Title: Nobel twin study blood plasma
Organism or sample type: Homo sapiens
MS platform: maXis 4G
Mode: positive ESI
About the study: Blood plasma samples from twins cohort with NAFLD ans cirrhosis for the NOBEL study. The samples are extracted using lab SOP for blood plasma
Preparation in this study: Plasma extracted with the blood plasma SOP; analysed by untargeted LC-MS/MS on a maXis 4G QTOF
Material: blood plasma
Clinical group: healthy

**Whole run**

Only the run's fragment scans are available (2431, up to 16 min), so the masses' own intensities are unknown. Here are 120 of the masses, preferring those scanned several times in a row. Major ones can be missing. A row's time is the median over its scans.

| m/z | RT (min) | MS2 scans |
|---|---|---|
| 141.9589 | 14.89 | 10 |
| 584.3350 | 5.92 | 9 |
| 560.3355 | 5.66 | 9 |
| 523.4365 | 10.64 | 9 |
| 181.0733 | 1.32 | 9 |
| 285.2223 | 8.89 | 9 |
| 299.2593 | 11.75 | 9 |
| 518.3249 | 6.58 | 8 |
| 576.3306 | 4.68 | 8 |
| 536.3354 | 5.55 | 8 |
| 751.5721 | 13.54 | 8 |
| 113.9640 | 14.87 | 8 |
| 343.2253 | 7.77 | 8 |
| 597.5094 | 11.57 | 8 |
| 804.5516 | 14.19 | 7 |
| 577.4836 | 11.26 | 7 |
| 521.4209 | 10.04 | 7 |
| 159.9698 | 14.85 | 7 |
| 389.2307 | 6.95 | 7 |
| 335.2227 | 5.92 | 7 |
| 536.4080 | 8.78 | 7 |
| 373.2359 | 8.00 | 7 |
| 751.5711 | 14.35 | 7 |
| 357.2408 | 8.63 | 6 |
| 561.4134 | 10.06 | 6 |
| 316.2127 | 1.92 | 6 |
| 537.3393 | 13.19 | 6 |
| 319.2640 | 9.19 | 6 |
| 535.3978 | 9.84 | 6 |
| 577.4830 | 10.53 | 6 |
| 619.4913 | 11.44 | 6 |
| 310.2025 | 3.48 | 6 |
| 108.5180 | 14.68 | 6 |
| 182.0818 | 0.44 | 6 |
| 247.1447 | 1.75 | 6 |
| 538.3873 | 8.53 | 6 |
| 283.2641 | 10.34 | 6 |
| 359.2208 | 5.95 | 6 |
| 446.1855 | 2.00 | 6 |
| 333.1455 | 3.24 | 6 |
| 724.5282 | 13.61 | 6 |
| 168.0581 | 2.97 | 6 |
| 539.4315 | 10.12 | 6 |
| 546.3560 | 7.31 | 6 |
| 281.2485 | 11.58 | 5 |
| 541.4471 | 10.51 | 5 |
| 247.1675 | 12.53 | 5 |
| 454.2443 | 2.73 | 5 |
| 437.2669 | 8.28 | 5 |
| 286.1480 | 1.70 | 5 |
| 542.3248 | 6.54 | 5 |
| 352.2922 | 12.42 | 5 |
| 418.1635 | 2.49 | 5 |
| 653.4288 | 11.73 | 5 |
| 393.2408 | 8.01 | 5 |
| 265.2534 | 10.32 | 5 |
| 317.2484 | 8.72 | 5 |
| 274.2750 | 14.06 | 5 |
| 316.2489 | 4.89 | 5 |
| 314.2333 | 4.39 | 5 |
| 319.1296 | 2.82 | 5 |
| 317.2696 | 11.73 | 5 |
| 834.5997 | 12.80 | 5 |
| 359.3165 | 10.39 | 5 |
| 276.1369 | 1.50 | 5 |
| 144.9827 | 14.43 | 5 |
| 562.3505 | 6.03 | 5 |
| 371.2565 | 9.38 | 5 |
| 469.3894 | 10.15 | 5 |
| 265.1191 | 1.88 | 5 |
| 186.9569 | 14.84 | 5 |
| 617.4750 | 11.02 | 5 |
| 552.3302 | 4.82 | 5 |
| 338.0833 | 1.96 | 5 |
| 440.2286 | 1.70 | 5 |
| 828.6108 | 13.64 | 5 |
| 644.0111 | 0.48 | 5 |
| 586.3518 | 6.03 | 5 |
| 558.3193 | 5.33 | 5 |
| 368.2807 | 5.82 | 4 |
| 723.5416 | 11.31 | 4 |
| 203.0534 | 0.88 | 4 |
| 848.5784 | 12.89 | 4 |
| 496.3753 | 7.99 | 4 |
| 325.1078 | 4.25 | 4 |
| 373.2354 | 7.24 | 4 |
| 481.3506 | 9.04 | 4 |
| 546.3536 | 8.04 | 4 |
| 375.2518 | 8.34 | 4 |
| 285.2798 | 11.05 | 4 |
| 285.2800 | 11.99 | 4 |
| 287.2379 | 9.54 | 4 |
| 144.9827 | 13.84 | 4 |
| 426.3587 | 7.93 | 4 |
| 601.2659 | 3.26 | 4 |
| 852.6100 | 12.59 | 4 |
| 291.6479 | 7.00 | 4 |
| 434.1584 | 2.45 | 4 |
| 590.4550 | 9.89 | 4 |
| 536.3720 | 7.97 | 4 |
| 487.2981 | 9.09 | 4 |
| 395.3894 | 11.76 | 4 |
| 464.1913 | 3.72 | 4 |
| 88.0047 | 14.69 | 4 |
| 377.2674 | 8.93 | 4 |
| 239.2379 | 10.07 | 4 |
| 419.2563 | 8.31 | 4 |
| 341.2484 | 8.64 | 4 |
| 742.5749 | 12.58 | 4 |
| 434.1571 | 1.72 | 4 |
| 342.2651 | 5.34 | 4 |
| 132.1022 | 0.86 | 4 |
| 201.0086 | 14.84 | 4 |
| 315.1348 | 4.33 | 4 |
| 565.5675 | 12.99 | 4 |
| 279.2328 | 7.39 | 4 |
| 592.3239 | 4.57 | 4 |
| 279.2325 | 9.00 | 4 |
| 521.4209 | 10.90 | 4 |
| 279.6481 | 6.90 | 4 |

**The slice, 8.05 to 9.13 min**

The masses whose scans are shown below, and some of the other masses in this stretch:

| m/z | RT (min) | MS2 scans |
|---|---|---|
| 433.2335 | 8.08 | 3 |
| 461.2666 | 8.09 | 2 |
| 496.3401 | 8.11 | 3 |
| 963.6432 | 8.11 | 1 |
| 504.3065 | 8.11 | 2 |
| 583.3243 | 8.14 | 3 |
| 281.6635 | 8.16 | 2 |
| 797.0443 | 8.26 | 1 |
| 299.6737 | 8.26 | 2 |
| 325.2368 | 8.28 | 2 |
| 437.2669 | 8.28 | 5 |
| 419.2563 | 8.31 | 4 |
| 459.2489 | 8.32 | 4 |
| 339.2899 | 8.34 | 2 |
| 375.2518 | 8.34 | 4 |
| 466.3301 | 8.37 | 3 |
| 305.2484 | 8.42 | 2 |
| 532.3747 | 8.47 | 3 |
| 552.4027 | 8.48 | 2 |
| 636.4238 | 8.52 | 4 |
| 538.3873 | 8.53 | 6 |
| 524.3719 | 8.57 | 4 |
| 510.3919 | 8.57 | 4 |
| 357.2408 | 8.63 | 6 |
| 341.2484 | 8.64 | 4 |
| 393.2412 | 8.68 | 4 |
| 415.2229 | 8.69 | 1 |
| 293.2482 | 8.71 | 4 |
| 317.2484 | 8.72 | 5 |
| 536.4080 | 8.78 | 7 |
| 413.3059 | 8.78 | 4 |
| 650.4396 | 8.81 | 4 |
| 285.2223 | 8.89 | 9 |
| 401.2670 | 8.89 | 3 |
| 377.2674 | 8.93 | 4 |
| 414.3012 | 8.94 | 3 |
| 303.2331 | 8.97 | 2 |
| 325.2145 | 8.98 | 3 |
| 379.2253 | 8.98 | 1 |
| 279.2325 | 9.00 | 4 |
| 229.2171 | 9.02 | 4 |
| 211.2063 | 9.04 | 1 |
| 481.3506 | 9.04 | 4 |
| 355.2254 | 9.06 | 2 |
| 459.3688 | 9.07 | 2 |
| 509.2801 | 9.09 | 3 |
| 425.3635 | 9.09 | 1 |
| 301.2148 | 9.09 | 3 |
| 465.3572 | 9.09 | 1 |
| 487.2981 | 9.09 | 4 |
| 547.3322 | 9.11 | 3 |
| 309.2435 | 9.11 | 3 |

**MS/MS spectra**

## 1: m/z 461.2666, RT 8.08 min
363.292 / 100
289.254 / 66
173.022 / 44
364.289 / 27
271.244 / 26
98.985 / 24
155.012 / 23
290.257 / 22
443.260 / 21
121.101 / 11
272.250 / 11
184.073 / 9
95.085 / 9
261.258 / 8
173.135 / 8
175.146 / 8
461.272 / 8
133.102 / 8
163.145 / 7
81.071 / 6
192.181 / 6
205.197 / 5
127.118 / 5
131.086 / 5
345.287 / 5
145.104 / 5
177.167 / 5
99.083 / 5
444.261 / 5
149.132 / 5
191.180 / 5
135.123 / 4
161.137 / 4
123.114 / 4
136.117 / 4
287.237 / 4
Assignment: Likely formula C23H41O7P ([M+H]+, ion C23H42O7P+). Likely class: Glycerophospholipids.
Peaks: 81.071 C6H9+; 95.085 C7H11+; 98.985 H4O4P+; 121.101 C9H13+; 131.086 C10H11+; 133.102 C10H13+; 173.022 C3H10O6P+; 191.180 C14H23+; 261.258 C19H33+; 271.244 C20H31+; 272.250 C20H32+•; 287.237 C20H31O+; 289.254 C20H33O+; 363.292 C23H39O3+; 461.272 C23H42O7P+ (precursor)

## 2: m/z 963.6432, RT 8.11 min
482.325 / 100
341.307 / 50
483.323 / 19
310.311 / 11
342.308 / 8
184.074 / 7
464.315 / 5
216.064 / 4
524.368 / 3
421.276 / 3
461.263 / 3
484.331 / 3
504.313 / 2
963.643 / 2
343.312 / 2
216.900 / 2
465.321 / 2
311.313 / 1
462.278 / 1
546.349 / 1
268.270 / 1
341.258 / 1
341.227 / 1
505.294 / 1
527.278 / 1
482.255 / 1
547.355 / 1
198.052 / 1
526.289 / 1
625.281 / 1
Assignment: The ion is C46H97N2O14P2+. Likely class: Glycerophospholipids.
Peaks: 184.074 C5H15NO4P+; 310.311 C20H40NO+; 341.307 C21H41O3+; 482.325 C23H49NO7P+; 963.643 C46H97N2O14P2+ (precursor)

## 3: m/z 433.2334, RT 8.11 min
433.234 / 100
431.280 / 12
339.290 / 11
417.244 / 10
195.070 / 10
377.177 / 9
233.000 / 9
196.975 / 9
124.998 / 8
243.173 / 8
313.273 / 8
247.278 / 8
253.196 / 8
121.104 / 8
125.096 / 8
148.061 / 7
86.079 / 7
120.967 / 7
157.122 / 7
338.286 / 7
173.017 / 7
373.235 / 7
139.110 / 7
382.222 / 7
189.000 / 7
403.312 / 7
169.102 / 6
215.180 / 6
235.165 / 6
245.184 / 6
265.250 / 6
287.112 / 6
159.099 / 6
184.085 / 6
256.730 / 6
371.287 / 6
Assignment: The ion is C19H39NaO7P+. A better scan would help confirm this.

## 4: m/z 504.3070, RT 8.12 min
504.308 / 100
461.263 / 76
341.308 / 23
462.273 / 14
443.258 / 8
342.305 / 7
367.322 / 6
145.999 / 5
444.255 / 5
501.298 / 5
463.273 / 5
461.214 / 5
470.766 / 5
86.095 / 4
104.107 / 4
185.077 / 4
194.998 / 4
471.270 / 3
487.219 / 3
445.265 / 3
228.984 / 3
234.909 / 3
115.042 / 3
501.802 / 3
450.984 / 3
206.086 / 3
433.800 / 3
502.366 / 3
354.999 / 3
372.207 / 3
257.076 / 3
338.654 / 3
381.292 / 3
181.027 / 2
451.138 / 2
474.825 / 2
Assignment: A weak lead: LPE 18:0, C23H48NO7P, [M+Na]+. A better scan would help confirm this.
Peaks: 104.107 C5H14NO+; 461.263 C21H43NaO7P+; 504.308 C23H48NNaO7P+ (precursor)

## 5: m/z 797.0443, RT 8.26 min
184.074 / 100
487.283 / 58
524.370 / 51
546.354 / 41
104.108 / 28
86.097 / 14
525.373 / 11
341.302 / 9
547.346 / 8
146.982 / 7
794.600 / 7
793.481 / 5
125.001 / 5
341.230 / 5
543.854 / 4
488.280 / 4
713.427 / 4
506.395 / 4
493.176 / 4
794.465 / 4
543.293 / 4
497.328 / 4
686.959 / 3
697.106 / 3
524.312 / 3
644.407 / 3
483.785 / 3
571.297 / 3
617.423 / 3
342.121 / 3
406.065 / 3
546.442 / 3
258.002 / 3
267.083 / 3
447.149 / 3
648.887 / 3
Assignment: Low-mass fragments fit 104.108 C5H14NO+, 86.097 C5H12N+. Commonly read as 104.108 (choline), though other structures fit.

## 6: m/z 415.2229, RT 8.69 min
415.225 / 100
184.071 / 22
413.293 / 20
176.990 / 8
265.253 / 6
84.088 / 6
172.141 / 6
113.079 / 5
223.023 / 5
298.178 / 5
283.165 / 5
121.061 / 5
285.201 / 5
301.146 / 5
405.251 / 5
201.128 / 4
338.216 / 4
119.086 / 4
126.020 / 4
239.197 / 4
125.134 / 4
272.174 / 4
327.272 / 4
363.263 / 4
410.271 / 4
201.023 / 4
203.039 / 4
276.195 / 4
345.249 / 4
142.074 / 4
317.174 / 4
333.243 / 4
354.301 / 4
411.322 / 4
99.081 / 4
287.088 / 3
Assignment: Low-mass fragments fit 125.134 C9H17+, 119.086 C9H11+, 99.081 C6H11O+.

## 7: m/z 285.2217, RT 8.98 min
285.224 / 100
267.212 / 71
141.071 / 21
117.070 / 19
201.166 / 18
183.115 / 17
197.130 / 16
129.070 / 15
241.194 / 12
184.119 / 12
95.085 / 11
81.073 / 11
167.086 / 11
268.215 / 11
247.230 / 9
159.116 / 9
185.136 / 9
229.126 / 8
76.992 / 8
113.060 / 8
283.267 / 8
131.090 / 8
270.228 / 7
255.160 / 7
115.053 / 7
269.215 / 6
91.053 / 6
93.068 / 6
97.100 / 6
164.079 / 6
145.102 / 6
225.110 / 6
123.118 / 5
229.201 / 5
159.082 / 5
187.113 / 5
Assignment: The ion is C20H29O+.

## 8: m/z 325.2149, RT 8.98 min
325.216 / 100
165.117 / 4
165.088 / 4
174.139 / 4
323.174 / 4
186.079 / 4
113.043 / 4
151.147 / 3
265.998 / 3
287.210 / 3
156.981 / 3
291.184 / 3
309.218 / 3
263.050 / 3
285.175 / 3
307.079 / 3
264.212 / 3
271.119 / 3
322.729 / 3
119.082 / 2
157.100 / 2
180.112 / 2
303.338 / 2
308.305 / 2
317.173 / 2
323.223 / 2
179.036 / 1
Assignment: The ion is C20H30NaO2+. This ion alone may not settle the call.

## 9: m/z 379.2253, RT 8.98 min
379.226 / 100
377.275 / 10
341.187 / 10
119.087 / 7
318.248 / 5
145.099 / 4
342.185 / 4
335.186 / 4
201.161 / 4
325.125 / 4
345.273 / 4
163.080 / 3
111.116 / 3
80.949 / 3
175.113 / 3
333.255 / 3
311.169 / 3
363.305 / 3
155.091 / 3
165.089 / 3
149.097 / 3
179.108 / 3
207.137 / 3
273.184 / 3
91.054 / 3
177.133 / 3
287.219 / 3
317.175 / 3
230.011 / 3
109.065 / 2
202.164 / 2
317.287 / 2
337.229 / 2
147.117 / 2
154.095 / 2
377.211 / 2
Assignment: Low-mass fragments fit 149.097 C10H13O+, 147.117 C11H15+, 91.054 C7H7+. Commonly read as 91.054 (benzyl or tropylium), though other structures fit.

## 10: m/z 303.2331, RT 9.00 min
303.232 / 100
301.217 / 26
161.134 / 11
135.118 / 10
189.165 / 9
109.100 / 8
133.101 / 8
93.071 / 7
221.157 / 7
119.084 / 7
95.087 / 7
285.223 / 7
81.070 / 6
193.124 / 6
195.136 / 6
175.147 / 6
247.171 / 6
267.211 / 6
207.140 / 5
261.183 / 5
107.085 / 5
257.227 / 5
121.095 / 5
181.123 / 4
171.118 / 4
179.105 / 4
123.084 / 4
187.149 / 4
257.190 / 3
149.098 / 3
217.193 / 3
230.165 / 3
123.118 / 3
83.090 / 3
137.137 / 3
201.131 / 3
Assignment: The ion is C20H31O2+. A better scan would help confirm this.

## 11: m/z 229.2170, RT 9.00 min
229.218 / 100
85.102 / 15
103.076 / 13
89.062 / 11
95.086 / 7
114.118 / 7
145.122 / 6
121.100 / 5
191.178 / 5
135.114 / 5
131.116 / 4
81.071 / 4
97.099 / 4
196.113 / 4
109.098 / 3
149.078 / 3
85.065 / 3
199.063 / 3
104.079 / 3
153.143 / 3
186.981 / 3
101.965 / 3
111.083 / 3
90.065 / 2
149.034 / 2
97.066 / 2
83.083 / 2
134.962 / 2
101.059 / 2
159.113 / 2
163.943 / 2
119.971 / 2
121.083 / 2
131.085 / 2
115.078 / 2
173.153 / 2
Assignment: The ion is C14H29O2+.

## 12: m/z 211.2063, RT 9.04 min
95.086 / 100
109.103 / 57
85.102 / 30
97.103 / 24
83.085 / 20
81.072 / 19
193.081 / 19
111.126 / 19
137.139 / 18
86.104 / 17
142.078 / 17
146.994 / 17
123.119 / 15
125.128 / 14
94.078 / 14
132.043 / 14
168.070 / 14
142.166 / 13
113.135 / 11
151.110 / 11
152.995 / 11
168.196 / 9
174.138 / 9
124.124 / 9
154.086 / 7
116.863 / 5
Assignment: Best ion formula, uncertain: C14H27O+. Some main peaks are unassigned, so the spectrum may be mixed.

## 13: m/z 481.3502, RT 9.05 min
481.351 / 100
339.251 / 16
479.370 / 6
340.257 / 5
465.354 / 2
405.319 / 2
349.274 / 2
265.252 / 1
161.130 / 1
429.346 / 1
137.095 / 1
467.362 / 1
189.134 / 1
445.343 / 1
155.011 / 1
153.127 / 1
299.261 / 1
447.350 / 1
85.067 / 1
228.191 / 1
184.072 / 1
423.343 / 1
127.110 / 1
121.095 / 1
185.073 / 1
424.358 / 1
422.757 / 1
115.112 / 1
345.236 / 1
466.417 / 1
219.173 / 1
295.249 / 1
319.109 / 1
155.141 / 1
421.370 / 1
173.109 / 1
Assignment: Likely formula C26H50O6 ([M+Na]+, ion C26H50NaO6+). A better scan would help confirm this.
Peaks: 115.112 C7H15O+; 137.095 C7H14NaO+; 153.127 C10H17O+; 219.173 C13H24NaO+; 339.251 C18H36NaO4+; 349.274 C20H38NaO3+; 423.343 C24H48NaO4+; 481.351 C26H50NaO6+ (precursor)

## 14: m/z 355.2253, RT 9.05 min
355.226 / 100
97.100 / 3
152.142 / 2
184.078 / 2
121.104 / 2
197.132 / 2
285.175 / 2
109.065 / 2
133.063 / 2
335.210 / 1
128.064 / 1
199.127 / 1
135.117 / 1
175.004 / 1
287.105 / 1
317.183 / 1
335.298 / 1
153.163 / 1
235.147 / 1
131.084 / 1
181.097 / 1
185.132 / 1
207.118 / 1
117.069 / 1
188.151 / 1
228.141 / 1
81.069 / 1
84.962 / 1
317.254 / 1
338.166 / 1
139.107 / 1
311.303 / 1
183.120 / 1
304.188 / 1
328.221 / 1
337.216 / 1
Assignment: Best ion formula, uncertain: C21H32NaO3+.

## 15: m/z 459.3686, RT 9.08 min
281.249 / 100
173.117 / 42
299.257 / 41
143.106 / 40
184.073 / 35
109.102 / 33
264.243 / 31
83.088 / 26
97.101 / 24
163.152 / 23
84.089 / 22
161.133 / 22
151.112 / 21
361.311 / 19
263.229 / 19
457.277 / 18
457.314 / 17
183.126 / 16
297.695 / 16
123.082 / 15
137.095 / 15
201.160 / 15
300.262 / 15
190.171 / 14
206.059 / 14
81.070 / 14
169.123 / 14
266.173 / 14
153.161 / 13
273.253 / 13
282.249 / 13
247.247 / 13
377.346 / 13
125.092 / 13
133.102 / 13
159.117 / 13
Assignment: Appears at about the same time as scan 13, and the two masses fit one molecule, C26H50O6, as [M+Na]+ there and [M+H]+ here. Going by this scan only: Formula candidates: C26H51O6+ 0.58. Top candidate: [M+H]+ of C26H50O6. Under C26H51O6+: assigned product ions: 361.311 C24H41O2+, 299.257 C18H35O3+, 281.249 C18H33O2+, 173.117 C9H17O3+, 169.123 C10H17O2+, 161.133 C12H17+, 159.117 C12H15+, 151.112 C10H15O+, 133.102 C10H13+, 109.102 C8H13+, 97.101 C7H13+, 81.070 C6H9+.

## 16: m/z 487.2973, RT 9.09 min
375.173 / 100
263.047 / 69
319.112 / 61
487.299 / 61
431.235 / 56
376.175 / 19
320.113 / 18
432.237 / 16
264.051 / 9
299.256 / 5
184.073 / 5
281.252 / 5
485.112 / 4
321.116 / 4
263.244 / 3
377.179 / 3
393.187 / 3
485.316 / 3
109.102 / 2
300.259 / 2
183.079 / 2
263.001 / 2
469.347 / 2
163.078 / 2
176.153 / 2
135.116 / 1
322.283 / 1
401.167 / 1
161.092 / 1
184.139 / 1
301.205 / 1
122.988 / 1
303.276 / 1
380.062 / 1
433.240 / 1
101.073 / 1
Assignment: Tentatively CC(C)(C)c1cc2c(c(C(C)(C)C)c1)OP(=O)(O)Oc1c(cc(C(C)(C)C)cc1C(C)(C)C)C2 (C29H43O4P, [M+H]+). Likely class: Organic phosphoric acids and derivatives.
Ranked candidates for C29H43O4P [M+H]+: CC(C)(C)c1cc2c(c(C(C)(C)C)c1)OP(=O)(O)Oc1c(cc(C(C)(C)C)cc1C(C)(C)C)C2 0.55; COP1(=O)Oc2c(cc(C(C)(C)C)cc2C(C)(C)C)-c2cc(C(C)(C)C)cc(C(C)(C)C)c2O1 0.03; CC(C)(C)c1cc(C(C)(C)C)c2cc1Cc1cc(c(C(C)(C)C)cc1C(C)(C)C)OP(=O)(O)O2 0.03; none of these 0.39
Peaks: 263.047 C13H12O4P+; 319.112 C17H20O4P+; 375.173 C21H28O4P+; 431.235 C25H36O4P+; 487.299 C29H44O4P+ (precursor)

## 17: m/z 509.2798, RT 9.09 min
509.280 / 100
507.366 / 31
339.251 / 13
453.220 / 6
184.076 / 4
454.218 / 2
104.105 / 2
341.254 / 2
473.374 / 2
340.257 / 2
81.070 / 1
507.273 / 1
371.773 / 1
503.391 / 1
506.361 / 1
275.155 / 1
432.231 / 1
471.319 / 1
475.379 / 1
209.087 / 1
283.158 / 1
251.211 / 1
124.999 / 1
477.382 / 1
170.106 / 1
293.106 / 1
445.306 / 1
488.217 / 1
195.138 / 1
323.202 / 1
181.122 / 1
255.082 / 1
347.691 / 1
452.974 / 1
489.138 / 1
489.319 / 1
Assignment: Appears at about the same time as scan 16, and together they fit one molecule, C29H43O4P, as [M+H]+ there and [M+Na]+ here. That would make the ion C29H43NaO4P+.

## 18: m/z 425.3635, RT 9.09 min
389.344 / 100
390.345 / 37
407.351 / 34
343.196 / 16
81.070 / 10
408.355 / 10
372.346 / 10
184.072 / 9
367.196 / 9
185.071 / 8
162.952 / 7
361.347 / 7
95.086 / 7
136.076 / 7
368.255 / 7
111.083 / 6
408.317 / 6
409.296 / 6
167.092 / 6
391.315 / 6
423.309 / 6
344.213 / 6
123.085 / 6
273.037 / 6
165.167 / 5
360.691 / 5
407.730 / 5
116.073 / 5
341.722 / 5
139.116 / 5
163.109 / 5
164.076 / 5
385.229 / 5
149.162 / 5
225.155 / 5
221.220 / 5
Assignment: The ion is C26H49O4+.
Peaks: 81.070 C6H9+; 95.086 C7H11+; 361.347 C25H45O+; 389.344 C26H45O2+; 407.351 C26H47O3+

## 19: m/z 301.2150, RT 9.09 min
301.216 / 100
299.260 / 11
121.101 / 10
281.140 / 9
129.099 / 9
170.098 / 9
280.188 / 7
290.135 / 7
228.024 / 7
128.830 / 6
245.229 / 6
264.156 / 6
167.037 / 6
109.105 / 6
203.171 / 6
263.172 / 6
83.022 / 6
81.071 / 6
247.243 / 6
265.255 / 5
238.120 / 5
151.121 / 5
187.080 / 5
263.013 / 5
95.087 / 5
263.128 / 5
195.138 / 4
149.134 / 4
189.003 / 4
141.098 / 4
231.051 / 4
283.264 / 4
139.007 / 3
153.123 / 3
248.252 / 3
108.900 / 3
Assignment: The ion is C18H30NaO2+. This ion alone may not settle the call.

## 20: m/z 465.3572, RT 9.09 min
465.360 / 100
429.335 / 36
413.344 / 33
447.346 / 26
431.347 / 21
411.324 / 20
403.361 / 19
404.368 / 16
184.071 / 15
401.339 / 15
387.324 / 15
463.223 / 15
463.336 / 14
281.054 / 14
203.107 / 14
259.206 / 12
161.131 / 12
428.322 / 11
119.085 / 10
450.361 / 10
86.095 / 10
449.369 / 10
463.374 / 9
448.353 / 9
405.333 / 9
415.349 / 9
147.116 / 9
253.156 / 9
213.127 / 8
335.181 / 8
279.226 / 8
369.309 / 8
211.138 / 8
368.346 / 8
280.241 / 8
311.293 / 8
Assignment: Neutral losses: H2O to 447.346, 2 H2O to 429.335. Low-mass fragments fit 119.085 C9H11+.

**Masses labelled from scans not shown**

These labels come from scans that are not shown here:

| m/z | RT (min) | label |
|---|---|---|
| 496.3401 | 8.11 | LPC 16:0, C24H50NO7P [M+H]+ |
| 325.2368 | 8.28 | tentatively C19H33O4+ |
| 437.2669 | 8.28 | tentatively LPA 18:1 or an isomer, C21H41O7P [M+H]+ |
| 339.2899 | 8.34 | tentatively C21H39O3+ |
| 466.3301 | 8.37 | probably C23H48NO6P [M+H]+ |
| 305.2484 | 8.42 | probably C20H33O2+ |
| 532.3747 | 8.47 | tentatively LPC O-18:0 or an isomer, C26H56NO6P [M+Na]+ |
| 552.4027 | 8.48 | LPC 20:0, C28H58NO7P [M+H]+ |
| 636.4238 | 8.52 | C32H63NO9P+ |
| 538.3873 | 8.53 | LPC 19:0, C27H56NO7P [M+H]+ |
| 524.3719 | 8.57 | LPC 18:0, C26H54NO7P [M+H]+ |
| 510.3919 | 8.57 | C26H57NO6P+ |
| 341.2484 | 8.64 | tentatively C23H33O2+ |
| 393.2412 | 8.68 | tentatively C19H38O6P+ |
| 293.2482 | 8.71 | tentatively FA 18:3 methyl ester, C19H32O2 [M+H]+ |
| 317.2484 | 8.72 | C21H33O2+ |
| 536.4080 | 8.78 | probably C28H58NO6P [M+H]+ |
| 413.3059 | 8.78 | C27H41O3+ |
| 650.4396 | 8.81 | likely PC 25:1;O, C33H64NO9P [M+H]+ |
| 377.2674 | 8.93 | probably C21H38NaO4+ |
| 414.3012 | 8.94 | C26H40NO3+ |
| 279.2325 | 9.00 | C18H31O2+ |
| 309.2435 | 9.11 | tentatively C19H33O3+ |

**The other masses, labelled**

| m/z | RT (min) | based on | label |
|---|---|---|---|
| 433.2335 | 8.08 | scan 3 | probably C19H39NaO7P+ |
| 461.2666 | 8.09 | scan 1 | probably C23H41O7P [M+H]+ |
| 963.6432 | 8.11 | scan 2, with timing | probably [2M+H]+ of the molecule that gives 504.3065 (tentatively LPE 18:0) |
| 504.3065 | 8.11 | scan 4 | tentatively LPE 18:0, C23H48NO7P [M+Na]+ |
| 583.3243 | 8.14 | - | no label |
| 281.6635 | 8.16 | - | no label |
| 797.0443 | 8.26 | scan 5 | no label |
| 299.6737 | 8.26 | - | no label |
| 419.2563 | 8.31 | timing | probably [M+H-H2O]+ of the molecule that gives 437.2669 (tentatively LPA 18:1 or an isomer) |
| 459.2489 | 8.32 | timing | probably [M+Na]+ of the molecule that gives 437.2669 (tentatively LPA 18:1 or an isomer) |
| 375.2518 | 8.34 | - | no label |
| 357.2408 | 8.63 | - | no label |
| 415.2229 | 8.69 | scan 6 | no label |
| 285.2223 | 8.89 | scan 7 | probably C20H29O+ |
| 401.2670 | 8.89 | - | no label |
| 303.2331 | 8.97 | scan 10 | probably C20H31O2+ |
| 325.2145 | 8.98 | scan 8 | probably C20H30NaO2+ |
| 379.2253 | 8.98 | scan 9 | no label |
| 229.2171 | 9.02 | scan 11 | probably C14H29O2+ |
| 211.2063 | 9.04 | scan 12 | tentatively C14H27O+ (the spectrum may be mixed) |
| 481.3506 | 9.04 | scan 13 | probably C26H50O6 [M+Na]+ |
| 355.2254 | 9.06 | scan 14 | tentatively C21H32NaO3+ |
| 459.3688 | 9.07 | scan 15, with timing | probably [M+H]+ of the molecule that gives 481.3506 (C26H50O6) |
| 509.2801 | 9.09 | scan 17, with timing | probably [M+Na]+ of the molecule that gives 487.2981 (C29H43O4P), usually a lab contaminant |
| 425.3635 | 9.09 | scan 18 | C26H49O4+ |
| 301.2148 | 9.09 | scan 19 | probably C18H30NaO2+ |
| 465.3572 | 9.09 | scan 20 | no label |
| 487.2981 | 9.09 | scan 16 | tentatively CC(C)(C)c1cc2c(c(C(C)(C)C)c1)OP(=O)(O)Oc1c(cc(C(C)(C)C)cc1C(C)(C)C)C2, C29H43O4P [M+H]+, usually a lab contaminant |
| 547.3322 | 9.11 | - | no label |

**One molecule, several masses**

- At 8.11 min, 2 masses probably come from one molecule, tentatively LPE 18:0 (C23H48NO7P): 504.3065 [M+Na]+ and 963.6432 [2M+H]+.
- At 8.28 min, 3 masses probably come from one molecule, tentatively LPA 18:1 or an isomer (C21H41O7P): 437.2669 [M+H]+, 459.2489 [M+Na]+ and 419.2563 [M+H-H2O]+.
- At 9.04 min, 2 masses probably come from one molecule, C26H50O6: 481.3506 [M+Na]+ and 459.3688 [M+H]+.
- At 9.09 min, 2 masses probably come from one molecule, tentatively CC(C)(C)c1cc2c(c(C(C)(C)C)c1)OP(=O)(O)Oc1c(cc(C(C)(C)C)cc1C(C)(C)C)C2 (C29H43O4P), usually a lab contaminant: 487.2981 [M+H]+ and 509.2801 [M+Na]+.